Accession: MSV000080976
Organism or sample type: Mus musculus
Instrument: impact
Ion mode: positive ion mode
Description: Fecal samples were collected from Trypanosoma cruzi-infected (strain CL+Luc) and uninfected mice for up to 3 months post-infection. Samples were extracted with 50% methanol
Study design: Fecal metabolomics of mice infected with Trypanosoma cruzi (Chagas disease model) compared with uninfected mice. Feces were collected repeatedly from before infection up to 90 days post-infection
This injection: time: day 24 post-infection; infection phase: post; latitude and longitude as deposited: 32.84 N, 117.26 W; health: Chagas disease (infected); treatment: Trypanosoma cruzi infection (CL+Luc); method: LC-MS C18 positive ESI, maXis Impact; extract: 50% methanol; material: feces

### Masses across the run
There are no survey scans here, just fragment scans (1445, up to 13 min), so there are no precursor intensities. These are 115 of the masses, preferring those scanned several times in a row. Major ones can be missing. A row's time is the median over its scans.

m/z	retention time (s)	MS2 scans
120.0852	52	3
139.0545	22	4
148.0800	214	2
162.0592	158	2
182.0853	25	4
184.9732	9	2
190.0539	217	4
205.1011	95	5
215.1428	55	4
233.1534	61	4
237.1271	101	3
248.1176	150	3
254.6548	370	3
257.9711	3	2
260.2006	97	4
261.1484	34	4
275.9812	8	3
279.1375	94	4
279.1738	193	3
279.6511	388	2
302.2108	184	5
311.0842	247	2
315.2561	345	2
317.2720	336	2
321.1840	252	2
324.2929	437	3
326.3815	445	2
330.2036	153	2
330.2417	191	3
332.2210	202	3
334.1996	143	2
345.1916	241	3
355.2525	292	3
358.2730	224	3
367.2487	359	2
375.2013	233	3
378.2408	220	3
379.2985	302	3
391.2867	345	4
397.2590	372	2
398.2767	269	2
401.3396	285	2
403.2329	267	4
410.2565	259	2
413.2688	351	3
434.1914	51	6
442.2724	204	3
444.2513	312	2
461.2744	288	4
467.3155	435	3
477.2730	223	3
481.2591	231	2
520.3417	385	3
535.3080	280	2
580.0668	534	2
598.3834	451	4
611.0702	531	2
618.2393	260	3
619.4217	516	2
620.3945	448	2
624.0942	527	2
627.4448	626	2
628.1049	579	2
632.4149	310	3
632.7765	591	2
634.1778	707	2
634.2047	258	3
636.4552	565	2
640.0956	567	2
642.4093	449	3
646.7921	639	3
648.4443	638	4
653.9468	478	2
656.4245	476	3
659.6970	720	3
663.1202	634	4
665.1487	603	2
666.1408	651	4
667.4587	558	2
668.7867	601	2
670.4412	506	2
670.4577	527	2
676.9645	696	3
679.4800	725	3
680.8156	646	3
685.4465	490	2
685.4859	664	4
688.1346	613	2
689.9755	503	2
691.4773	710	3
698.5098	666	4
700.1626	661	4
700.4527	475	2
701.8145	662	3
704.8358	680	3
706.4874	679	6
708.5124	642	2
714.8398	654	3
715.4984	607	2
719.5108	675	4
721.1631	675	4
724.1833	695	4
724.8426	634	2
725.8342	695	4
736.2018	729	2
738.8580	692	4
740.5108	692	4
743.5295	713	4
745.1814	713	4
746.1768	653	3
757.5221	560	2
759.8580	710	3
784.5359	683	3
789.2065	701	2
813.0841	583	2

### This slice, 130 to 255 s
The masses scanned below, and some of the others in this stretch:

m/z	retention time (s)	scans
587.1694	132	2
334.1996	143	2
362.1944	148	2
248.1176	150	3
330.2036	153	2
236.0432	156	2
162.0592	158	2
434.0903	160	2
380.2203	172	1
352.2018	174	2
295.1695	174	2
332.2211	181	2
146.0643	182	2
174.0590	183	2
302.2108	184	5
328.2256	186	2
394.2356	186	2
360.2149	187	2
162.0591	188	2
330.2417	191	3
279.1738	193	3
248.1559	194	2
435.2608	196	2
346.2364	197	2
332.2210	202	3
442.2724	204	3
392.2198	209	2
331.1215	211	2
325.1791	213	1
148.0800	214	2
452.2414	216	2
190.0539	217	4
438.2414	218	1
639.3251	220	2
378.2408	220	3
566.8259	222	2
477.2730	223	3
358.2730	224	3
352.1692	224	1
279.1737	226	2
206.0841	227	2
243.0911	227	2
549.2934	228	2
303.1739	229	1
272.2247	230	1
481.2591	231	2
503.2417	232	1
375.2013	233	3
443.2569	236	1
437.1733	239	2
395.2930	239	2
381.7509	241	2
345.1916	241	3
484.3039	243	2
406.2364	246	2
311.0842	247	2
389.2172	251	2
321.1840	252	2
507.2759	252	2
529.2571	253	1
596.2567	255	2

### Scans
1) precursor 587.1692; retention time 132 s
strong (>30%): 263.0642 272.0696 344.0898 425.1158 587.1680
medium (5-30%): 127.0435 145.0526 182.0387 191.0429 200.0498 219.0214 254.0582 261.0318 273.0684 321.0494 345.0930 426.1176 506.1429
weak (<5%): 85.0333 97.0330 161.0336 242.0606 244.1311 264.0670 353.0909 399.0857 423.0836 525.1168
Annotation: Losses from the precursor: C6H10O5 to 425.1158, C12H20O10 to 263.0642.

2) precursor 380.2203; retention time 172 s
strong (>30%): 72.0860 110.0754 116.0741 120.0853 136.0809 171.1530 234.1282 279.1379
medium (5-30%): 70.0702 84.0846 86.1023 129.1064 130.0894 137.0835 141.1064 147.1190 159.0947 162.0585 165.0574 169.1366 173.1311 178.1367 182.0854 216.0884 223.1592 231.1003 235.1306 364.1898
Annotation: Best ion formula, uncertain: C19H30N3O5+. A better scan would help confirm this.

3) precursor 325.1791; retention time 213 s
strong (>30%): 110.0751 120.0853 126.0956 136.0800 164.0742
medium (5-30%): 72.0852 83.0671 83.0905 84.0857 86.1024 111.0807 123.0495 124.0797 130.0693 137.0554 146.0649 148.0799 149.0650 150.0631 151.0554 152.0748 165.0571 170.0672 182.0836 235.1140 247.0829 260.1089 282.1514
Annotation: Best ion formula, uncertain: C16H25N2O5+. This spectrum alone may not be enough to confirm it. Some main peaks are unassigned, so the spectrum may be mixed.

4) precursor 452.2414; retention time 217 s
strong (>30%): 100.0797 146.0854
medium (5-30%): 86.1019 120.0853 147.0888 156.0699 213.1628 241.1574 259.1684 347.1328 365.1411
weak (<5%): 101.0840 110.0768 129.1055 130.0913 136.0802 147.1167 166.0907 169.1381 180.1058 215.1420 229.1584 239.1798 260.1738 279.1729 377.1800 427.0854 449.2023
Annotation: Likely formula C22H33N3O7 ([M+H]+, ion C22H34N3O7+). (p = 0.86)

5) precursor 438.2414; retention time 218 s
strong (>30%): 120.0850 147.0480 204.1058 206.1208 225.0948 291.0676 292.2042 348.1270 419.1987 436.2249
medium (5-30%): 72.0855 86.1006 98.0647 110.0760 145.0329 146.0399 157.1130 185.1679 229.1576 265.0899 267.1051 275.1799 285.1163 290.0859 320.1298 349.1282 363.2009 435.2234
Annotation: The ion is C25H32N3O4+. A better scan would help confirm this. Some main peaks are unassigned, so the spectrum may be mixed.

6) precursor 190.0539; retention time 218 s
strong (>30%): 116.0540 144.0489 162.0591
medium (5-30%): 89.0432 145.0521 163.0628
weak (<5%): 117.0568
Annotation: Reads as metal adduct ion. (p = 0.68)

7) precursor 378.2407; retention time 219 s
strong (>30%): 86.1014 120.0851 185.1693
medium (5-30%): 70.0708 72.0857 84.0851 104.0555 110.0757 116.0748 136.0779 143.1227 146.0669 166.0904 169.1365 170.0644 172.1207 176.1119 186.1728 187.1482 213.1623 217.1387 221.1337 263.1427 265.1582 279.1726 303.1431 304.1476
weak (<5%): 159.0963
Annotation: Best ion formula, uncertain: C20H32N3O4+. Some main peaks are unassigned, so the spectrum may be mixed.

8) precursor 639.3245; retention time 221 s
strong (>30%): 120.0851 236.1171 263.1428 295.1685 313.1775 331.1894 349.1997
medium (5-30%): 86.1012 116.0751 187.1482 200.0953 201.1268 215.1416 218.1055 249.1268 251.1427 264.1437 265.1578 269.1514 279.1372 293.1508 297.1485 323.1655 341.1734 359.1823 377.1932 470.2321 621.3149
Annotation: Losses from the precursor: H2O to 621.3149. Best ion formula, uncertain: C30H47N4O11+. (p = 0.64).
Chance of each structure for C30H46N4O11 [M+H]+: CC(C)CC(NC(=O)C(NCC(=O)C(O)C(O)C(O)CO)C(C)O)C(=O)NC(Cc1ccccc1)C(=O)N1CCCC1C(=O)O (in silico) (14%); other (86%)

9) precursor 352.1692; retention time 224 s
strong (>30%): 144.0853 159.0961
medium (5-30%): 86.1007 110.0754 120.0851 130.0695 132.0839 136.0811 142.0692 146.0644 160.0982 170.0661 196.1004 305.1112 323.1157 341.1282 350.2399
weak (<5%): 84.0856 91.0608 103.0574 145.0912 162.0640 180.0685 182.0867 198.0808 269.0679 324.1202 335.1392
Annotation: [M+H]+ of C20H21N3O3; probably Trp-Phe, NC(Cc1c[nH]c2ccccc12)C(=O)NC(Cc1ccccc1)C(=O)O or a near isomer. Some main peaks are unassigned, so the spectrum may be mixed.

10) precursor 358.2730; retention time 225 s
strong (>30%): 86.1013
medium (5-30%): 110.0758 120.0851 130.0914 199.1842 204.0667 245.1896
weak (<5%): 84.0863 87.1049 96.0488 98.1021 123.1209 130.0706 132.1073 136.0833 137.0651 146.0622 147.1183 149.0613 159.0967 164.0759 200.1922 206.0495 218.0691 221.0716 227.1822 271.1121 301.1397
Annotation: Best ion formula, uncertain: C18H36N3O4+. Some main peaks are unassigned, so the spectrum may be mixed.

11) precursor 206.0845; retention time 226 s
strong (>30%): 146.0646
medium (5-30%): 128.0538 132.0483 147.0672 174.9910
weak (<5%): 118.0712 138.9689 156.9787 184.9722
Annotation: Best ion formula, uncertain: C11H12NO3+. Some main peaks are unassigned, so the spectrum may be mixed.

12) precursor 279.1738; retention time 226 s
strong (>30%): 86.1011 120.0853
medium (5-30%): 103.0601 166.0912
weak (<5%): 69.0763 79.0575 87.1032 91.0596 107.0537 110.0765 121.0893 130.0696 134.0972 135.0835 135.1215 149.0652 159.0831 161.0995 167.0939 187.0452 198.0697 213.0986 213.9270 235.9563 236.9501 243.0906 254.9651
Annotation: Best ion formula, uncertain: C15H23N2O3+. A better scan would help confirm this. Some main peaks are unassigned, so the spectrum may be mixed.

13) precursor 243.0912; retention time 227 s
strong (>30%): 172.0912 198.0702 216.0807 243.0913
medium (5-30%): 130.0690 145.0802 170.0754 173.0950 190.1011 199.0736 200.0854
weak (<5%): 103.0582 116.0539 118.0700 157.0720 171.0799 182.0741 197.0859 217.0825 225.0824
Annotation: Losses from the precursor: HCN to 216.0807, HNCO to 200.0854, CH3NO to 198.0702. The ion is C12H11N4O2+. A better scan would help confirm this. Some main peaks are unassigned, so the spectrum may be mixed.

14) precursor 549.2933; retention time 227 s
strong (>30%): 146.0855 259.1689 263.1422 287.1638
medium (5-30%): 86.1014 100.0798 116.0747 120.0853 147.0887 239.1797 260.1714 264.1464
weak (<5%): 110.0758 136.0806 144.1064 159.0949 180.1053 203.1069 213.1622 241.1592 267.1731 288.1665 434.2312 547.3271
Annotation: Best ion formula, uncertain: C27H41N4O8+. (p = 0.63)

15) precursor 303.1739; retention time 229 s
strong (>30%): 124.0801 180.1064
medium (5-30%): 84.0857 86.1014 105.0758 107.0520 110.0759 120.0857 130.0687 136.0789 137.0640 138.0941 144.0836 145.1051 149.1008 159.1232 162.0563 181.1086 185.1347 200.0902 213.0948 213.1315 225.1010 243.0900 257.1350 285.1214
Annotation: Best ion formula, uncertain: C17H23N2O3+. A better scan would help confirm this. Some main peaks are unassigned, so the spectrum may be mixed.

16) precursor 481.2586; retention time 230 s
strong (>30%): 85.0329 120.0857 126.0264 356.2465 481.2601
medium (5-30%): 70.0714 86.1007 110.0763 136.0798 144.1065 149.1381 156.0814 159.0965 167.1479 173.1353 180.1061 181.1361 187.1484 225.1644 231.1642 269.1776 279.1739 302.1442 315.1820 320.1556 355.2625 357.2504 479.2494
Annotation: Likely formula C21H40N2O8S ([M+H]+, ion C21H41N2O8S+). (p = 0.89). Likely class: Fatty Acyls. A better scan would help confirm this.
Chance of each structure for C21H40N2O8S [M+H]+: C[N+](C)(C)CC(CC(=O)[O-])OC(=O)CCCCCCCCCCC(=O)NCCS(=O)(=O)O (in silico) (18%); other (82%)

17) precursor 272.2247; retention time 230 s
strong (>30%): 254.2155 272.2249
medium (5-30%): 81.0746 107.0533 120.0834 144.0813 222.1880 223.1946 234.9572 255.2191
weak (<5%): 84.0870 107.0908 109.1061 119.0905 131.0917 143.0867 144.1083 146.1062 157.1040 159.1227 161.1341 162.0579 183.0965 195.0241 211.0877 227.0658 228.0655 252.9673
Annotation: Losses from the precursor: H2O to 254.2155. Likely formula C15H29NO3 ([M+H]+, ion C15H30NO3+). A better scan would help confirm this. (p = 0.86).
Chance of each structure for C15H29NO3 [M+H]+: COC(=O)CCCCCCCC1CCC(O)C(C)N1 (48%); other (52%)

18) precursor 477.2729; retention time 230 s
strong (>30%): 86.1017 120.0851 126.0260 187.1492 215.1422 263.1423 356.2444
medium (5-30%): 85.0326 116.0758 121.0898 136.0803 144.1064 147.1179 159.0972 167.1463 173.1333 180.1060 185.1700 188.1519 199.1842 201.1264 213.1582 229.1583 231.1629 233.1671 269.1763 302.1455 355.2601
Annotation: Likely formula C24H36N4O6 ([M+H]+, ion C24H37N4O6+). A better scan would help confirm this. (p = 0.89).
Chance of each structure for C24H36N4O6 [M+H]+: CC(C)CC(NC(=O)C(N)C(C)O)C(=O)NC(Cc1ccccc1)C(=O)N1CCCC1C(=O)O (in silico) (8%); CCC(C)C(NC(=O)C(N)C(C)O)C(=O)NC(Cc1ccccc1)C(=O)N1CCCC1C(=O)O (in silico) (6%); other (86%)

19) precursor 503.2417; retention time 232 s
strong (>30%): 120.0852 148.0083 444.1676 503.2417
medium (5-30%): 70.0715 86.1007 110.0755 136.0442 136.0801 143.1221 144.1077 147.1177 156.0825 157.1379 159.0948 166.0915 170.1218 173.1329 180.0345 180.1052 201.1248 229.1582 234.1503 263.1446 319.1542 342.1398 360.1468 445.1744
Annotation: Elutes with scan 16, and together they fit one molecule, C21H40N2O8S, as [M+H]+ there and [M+Na]+ here. So this ion is probably C21H40N2NaO8S+.
Chance of each structure for C21H40N2O8S [M+Na]+: C[N+](C)(C)CC(CC(=O)[O-])OC(=O)CCCCCCCCCCC(=O)NCCS(=O)(=O)O (in silico) (18%); other (82%)

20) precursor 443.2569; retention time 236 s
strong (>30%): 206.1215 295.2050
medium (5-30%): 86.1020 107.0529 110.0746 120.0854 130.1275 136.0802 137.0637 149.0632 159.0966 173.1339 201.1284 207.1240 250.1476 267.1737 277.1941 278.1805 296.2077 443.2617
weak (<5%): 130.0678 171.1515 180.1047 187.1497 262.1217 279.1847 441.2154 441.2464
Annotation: Best ion formula, uncertain: C25H35N2O5+. A better scan would help confirm this. Some main peaks are unassigned, so the spectrum may be mixed.

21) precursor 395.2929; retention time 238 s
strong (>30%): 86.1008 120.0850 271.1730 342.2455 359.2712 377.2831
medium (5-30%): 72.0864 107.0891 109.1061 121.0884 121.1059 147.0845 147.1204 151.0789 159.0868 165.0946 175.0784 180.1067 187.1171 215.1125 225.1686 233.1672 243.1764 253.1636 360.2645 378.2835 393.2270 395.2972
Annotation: Losses from the precursor: H2O to 377.2831, 2 H2O to 359.2712. Likely formula C22H38N2O4 ([M+H]+, ion C22H39N2O4+). Some main peaks are unassigned, so the spectrum may be mixed.

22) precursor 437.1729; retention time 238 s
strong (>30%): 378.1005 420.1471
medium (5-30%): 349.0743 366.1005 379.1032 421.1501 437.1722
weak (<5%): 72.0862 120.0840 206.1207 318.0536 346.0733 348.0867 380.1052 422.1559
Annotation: Losses from the precursor: NH3 to 420.1471, C3H9N to 378.1005. Formula candidates: C16H29N4O8S+ 0.43.

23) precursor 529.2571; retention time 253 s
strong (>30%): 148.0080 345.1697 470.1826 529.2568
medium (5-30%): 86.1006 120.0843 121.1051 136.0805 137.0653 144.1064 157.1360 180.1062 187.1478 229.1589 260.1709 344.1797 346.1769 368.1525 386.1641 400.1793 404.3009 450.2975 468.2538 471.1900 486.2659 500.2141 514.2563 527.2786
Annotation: Losses from the precursor: C3H9N to 470.1826.

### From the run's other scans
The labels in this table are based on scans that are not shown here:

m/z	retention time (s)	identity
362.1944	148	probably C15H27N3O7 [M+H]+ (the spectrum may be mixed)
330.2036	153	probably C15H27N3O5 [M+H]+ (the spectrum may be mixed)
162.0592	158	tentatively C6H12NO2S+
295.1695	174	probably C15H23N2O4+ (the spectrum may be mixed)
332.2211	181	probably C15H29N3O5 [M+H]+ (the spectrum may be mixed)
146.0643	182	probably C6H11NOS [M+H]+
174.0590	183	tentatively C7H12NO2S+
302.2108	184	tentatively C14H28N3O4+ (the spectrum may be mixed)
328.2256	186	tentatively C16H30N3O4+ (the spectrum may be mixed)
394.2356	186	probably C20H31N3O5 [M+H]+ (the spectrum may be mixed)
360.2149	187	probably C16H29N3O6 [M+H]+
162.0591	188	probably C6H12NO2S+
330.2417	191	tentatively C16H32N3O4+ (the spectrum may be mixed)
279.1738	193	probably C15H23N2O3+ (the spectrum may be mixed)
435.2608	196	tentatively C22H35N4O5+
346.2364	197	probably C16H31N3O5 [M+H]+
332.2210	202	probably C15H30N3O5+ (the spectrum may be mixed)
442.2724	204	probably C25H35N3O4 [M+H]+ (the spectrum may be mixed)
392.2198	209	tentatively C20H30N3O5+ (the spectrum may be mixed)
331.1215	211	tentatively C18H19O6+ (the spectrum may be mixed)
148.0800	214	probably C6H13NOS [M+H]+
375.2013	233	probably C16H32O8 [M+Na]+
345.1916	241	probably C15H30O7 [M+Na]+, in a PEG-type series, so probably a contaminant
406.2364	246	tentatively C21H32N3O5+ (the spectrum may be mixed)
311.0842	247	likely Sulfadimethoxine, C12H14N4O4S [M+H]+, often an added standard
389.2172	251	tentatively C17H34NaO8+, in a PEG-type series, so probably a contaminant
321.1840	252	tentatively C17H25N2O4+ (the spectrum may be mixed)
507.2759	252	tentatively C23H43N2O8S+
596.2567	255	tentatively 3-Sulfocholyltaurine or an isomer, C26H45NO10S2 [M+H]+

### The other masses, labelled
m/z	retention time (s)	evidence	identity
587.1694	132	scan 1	unassigned
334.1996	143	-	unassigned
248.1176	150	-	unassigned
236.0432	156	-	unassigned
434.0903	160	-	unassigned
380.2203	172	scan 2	tentatively C19H30N3O5+
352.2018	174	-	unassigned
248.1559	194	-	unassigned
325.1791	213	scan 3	tentatively C16H25N2O5+ (the spectrum may be mixed)
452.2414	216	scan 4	probably C22H33N3O7 [M+H]+
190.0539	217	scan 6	probably a metal adduct ion
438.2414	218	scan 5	probably C25H32N3O4+ (the spectrum may be mixed)
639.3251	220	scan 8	tentatively C30H47N4O11+
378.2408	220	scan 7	tentatively C20H32N3O4+ (the spectrum may be mixed)
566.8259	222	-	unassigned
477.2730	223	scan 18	probably C24H36N4O6 [M+H]+
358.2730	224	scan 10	tentatively C18H36N3O4+ (the spectrum may be mixed)
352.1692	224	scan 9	likely Trp-Phe or an isomer, C20H21N3O3 [M+H]+ (the spectrum may be mixed)
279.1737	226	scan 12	tentatively C15H23N2O3+ (the spectrum may be mixed)
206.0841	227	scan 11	tentatively C11H12NO3+ (the spectrum may be mixed)
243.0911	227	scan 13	probably C12H11N4O2+ (the spectrum may be mixed)
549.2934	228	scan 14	tentatively C27H41N4O8+
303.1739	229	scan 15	tentatively C17H23N2O3+ (the spectrum may be mixed)
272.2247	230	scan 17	probably C15H29NO3 [M+H]+
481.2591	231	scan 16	probably C21H40N2O8S [M+H]+
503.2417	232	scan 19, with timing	probably [M+Na]+ of the molecule that gives 481.2591 (C21H40N2O8S)
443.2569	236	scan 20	tentatively C25H35N2O5+ (the spectrum may be mixed)
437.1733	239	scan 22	unassigned
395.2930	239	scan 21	probably C22H38N2O4 [M+H]+ (the spectrum may be mixed)
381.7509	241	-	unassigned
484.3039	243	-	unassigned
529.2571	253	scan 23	unassigned

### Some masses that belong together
- At 231 s, 2 masses probably come from one molecule, C21H40N2O8S: 481.2591 [M+H]+ and 503.2417 [M+Na]+.